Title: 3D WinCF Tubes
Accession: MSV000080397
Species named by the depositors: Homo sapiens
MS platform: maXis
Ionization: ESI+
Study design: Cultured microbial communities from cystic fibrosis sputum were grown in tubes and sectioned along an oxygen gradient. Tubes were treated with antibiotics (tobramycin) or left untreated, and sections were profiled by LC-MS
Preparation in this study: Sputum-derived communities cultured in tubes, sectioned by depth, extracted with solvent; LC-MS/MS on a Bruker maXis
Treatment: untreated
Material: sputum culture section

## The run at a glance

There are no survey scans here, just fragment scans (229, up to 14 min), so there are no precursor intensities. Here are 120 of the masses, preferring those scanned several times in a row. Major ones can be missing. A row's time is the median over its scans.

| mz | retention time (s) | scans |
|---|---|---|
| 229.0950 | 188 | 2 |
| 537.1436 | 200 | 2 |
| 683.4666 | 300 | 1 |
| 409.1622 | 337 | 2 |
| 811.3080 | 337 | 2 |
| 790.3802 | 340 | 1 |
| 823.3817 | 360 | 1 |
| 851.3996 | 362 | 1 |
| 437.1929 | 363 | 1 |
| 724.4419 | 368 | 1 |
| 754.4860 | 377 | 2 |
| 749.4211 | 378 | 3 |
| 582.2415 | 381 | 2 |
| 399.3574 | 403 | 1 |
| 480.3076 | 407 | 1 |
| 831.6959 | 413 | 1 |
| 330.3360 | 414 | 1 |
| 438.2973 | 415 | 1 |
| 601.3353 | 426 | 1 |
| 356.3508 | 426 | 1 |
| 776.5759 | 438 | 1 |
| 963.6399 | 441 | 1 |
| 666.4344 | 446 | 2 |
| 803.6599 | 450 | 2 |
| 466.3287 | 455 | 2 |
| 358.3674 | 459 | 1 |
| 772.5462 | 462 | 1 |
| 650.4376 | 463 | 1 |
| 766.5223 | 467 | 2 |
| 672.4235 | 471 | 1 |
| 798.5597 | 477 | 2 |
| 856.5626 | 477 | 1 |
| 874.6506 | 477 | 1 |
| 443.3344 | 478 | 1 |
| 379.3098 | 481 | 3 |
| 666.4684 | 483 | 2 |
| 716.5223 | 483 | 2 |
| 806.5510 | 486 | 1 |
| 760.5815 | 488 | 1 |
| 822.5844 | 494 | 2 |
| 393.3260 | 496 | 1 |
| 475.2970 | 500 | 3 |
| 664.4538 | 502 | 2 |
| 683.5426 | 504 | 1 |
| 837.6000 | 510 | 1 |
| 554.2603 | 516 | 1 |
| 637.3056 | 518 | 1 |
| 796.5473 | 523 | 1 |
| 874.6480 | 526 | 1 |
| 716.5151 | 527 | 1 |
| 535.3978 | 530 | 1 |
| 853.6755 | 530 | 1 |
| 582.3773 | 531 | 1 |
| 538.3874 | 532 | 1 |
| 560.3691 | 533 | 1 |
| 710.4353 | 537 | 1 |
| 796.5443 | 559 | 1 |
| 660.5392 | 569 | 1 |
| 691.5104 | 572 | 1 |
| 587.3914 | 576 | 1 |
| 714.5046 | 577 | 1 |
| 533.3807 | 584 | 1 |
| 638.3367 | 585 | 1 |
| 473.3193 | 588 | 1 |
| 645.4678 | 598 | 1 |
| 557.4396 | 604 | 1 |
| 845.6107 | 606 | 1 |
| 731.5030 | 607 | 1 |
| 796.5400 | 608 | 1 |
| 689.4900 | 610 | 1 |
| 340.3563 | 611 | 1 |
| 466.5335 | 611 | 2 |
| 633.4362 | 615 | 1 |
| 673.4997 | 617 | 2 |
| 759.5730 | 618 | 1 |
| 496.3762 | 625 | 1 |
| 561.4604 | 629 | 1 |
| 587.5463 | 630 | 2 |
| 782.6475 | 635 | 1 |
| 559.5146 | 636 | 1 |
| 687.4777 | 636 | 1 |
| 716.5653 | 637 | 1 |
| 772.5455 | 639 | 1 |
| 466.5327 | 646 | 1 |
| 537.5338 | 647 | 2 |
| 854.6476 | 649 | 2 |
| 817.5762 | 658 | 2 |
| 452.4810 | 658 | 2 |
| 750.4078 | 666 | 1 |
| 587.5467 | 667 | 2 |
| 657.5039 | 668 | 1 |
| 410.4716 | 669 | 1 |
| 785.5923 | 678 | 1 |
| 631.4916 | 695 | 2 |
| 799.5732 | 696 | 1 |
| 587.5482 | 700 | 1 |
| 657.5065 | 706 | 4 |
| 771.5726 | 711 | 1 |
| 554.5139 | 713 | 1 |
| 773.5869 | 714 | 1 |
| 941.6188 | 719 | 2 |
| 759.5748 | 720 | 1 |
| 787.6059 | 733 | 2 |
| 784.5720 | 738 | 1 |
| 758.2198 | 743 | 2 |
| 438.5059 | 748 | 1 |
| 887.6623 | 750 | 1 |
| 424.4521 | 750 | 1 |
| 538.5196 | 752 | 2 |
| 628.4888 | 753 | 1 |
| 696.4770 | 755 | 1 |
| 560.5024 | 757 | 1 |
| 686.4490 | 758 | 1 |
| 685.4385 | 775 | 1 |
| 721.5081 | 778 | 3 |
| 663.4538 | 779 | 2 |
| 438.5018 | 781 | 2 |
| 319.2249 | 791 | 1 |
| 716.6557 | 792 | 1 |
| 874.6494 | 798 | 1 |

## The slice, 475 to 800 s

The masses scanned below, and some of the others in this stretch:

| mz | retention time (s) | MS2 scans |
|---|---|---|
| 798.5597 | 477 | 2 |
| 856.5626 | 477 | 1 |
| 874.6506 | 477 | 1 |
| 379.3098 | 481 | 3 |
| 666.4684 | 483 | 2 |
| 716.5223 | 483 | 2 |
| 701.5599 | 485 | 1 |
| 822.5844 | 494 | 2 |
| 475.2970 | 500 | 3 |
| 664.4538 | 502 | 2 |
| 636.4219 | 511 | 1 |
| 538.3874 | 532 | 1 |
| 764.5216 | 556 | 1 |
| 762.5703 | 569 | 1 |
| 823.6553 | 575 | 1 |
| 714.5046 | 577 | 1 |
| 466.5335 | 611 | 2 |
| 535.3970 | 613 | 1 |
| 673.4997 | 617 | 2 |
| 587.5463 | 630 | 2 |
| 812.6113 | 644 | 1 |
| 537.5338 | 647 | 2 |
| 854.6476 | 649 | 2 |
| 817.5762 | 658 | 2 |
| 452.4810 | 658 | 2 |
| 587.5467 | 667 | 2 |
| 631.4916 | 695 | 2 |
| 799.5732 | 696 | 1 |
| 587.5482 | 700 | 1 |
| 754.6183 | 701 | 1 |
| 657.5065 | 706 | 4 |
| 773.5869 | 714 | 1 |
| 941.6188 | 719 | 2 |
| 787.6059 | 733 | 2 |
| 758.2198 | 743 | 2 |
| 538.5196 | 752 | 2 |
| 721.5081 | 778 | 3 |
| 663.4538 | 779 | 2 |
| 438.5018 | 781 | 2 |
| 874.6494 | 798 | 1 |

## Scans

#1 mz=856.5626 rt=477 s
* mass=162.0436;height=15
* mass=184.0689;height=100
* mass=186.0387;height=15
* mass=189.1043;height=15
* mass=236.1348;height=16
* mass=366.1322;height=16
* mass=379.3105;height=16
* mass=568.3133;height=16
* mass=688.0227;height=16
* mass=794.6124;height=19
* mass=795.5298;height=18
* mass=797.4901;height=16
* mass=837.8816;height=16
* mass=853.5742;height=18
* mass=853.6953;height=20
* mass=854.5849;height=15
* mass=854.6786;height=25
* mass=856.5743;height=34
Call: Tentative composition C44H84NNaO11P+. Another ion of the same compound would help confirm this. (p = 0.70).
Fragment ions: 186.0387 C7H8NO5+; 797.4901 C41H75NaO11P+; 856.5743 C44H84NNaO11P+ (precursor)

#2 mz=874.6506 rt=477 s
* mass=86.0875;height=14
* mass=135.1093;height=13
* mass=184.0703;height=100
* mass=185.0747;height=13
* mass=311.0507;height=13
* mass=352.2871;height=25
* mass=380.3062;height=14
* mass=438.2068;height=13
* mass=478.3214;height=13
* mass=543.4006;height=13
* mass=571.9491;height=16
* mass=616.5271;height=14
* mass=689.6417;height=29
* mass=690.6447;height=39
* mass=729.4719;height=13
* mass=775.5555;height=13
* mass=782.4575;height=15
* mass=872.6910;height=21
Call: Tentative composition C48H93NO10P+.

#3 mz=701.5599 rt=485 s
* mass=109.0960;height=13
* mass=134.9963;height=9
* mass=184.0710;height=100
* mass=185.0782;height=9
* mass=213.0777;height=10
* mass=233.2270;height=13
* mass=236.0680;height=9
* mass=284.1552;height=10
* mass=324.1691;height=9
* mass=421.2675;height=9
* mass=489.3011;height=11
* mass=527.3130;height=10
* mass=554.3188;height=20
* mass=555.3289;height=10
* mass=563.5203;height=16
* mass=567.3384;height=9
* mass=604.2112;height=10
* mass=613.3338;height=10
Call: Fragments are those of a sphingomyelin. Mass fits SM 34:2;O2, C39H77N2O6P, as [M+H]+.
Fragment ions: 134.9963 C2H4N2O3P+; 233.2270 C17H29+; 421.2675 C21H42O6P+

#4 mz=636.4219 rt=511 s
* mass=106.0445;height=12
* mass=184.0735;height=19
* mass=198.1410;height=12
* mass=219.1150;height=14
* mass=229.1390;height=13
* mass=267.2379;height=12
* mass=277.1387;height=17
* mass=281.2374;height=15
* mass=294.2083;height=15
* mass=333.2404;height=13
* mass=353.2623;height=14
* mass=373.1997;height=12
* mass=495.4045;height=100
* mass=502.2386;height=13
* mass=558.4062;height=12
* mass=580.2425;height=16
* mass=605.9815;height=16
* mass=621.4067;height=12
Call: Tentative composition C32H63NO9P+. (p = 0.67). Likely class: Glycerophospholipids.
Fragment ions: 333.2404 C21H33O3+; 495.4045 C30H55O5+

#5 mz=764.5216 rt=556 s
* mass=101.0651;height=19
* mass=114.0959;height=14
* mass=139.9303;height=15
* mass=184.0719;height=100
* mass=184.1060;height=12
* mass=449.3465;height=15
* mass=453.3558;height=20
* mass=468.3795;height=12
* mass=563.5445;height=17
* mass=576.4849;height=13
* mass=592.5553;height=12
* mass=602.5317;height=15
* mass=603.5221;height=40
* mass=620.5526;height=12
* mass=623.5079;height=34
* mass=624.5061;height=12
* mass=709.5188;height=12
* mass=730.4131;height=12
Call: Tentative composition C43H75NO8P+. (p = 0.75). Likely class: Glycerophospholipids.
Fragment ions: 453.3558 C27H49O5+; 624.5061 C37H71NO4P+; 709.5188 C41H74O7P+

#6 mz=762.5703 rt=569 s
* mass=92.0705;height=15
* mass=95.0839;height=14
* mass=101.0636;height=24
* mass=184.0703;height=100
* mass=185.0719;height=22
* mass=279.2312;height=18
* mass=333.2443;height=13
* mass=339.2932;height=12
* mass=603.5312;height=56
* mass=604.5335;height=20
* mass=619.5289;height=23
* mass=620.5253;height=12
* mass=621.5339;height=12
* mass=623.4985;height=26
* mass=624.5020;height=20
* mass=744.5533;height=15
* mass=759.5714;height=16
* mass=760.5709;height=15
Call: Losses from the precursor: H2O to 744.5533. By mass alone: 92.0705 C3H10NO2+.

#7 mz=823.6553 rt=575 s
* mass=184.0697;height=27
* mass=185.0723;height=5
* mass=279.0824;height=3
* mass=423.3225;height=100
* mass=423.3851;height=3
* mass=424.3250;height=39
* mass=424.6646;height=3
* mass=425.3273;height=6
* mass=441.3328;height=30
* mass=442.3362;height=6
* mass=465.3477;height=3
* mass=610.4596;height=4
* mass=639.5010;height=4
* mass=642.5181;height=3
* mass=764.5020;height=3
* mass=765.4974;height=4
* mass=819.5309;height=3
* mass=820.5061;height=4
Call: Ion formula C54H88NaO4+; adduct and structure open. (p = 0.94) Likely class: Steroids and steroid derivatives.

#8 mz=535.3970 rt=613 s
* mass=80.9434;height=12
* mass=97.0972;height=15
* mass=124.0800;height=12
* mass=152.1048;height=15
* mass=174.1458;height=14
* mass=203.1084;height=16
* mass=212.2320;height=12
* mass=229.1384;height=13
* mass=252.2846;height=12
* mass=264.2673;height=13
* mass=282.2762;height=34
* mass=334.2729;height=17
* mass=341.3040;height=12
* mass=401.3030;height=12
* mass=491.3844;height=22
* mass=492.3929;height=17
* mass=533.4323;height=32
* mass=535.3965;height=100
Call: Losses from the precursor: HNCO to 492.3929.

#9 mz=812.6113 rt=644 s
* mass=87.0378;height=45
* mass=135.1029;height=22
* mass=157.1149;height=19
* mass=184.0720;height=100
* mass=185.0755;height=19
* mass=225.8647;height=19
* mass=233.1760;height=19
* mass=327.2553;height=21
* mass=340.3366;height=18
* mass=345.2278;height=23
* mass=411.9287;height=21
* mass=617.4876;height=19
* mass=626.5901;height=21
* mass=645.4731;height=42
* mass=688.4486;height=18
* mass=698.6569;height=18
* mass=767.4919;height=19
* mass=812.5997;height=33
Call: PC 38:3, C46H86NO8P, [M+H]+; phosphatidylcholine by its class-specific fragments.
Fragment ions: 617.4876 C35H70O6P+

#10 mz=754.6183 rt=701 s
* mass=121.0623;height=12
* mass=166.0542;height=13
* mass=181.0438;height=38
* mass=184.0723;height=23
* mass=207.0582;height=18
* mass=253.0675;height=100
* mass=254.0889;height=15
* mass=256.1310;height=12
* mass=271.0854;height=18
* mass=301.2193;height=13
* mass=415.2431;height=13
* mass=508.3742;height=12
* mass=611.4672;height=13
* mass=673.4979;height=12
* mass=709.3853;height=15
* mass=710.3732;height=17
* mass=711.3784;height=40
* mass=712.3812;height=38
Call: Tentative composition C44H84NO8+. A better scan would help confirm this. Some main peaks are unassigned, so the spectrum may be mixed.

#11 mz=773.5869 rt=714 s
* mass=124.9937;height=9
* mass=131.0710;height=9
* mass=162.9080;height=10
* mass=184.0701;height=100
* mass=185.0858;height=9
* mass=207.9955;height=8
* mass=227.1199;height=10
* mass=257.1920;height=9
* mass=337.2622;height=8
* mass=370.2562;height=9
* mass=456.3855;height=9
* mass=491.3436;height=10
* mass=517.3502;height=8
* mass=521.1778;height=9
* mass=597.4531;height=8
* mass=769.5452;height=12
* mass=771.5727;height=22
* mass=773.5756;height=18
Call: Tentative composition C42H82N2O8P+. A better scan would help confirm this.

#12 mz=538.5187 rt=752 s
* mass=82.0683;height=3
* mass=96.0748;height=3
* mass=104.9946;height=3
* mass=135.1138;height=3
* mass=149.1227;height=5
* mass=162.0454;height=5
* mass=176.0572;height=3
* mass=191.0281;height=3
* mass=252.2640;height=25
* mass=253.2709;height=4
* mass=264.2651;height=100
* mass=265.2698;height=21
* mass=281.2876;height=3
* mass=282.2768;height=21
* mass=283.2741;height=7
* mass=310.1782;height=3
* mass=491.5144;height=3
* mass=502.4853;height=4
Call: Lipid: Cer 18:1;O2/16:0 (C34H67NO3, [M+H]+). Double-bond positions are not determined.
Fragment ions: 282.2768 C18H36NO+

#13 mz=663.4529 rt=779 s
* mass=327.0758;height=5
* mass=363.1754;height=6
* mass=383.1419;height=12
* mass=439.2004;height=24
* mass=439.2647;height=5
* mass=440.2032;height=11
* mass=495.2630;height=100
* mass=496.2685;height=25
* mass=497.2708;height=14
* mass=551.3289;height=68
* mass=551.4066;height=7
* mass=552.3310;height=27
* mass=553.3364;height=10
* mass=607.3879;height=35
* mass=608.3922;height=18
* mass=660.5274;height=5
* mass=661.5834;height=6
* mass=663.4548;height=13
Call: Level 3: C42H63O4P | [M+H]+ | Tris(2,4-di-tert-butylphenyl)phosphate or isomer | CC(C)(C)c1ccc(OP(=O)(Oc2ccc(C(C)(C)C)cc2C(C)(C)C)Oc2ccc(C(C)(C)C)cc2C(C)(C)C)c(C(C)(C)C)c1. Compound class: Organic acids and derivatives / Organic phosphoric acids and derivatives.
Fragment ions: 327.0758 C18H16O4P+; 383.1419 C22H24O4P+; 439.2004 C26H32O4P+; 495.2630 C30H40O4P+; 551.3289 C34H48O4P+; 607.3879 C38H56O4P+; 663.4548 C42H64O4P+ (precursor)

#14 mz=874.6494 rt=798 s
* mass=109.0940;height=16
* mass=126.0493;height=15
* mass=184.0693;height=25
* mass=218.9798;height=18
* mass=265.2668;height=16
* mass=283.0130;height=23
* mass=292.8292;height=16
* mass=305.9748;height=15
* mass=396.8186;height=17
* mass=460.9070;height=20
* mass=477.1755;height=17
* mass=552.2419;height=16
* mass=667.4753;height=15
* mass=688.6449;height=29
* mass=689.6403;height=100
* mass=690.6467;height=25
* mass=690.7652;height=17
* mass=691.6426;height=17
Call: [M+H]+ of PS 42:1, C48H92NO10P (rule-based lipid annotation).
Fragment ions: 689.6403 C45H85O4+; 690.6467 C41H89NO4P+

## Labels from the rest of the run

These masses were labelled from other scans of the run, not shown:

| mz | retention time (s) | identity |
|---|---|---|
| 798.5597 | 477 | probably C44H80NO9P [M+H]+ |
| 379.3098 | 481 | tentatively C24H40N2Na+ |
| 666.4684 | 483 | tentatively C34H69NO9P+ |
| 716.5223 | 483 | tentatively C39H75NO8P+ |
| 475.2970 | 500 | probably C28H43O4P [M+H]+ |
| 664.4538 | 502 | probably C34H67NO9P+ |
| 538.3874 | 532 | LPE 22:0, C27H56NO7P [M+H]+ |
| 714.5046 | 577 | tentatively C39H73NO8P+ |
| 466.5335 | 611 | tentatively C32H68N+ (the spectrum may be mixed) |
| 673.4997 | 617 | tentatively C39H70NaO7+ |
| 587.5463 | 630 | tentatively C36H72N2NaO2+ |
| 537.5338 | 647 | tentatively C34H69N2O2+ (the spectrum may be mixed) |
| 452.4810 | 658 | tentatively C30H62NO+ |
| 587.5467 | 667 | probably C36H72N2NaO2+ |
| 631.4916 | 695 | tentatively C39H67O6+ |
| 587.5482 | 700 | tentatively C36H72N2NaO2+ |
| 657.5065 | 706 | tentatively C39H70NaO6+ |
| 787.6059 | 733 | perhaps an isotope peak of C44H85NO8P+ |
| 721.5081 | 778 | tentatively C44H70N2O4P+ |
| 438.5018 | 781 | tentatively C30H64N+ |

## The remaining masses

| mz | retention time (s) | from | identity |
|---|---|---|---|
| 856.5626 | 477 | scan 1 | tentatively C44H84NNaO11P+ |
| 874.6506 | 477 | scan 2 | tentatively C48H93NO10P+ |
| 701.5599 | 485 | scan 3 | SM 34:2;O2, C39H77N2O6P [M+H]+ |
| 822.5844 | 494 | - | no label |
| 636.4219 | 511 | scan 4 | tentatively C32H63NO9P+ |
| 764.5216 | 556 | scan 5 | tentatively C43H75NO8P+ |
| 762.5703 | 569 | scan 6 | no label |
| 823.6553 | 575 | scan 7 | C54H88NaO4+ |
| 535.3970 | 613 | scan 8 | no label |
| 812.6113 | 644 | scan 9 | PC 38:3, C46H86NO8P [M+H]+ |
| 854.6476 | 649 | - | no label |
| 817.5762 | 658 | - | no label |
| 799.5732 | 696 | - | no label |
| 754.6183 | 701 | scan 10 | tentatively C44H84NO8+ (the spectrum may be mixed) |
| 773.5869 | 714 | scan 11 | tentatively C42H82N2O8P+ |
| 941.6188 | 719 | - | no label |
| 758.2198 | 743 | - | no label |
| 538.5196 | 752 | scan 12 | Cer 18:1;O2/16:0, C34H67NO3 [M+H]+ |
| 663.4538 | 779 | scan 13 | tentatively Tris(2,4-di-tert-butylphenyl)phosphate or an isomer, C42H63O4P [M+H]+, usually a lab contaminant |
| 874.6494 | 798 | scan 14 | PS 42:1, C48H92NO10P [M+H]+ |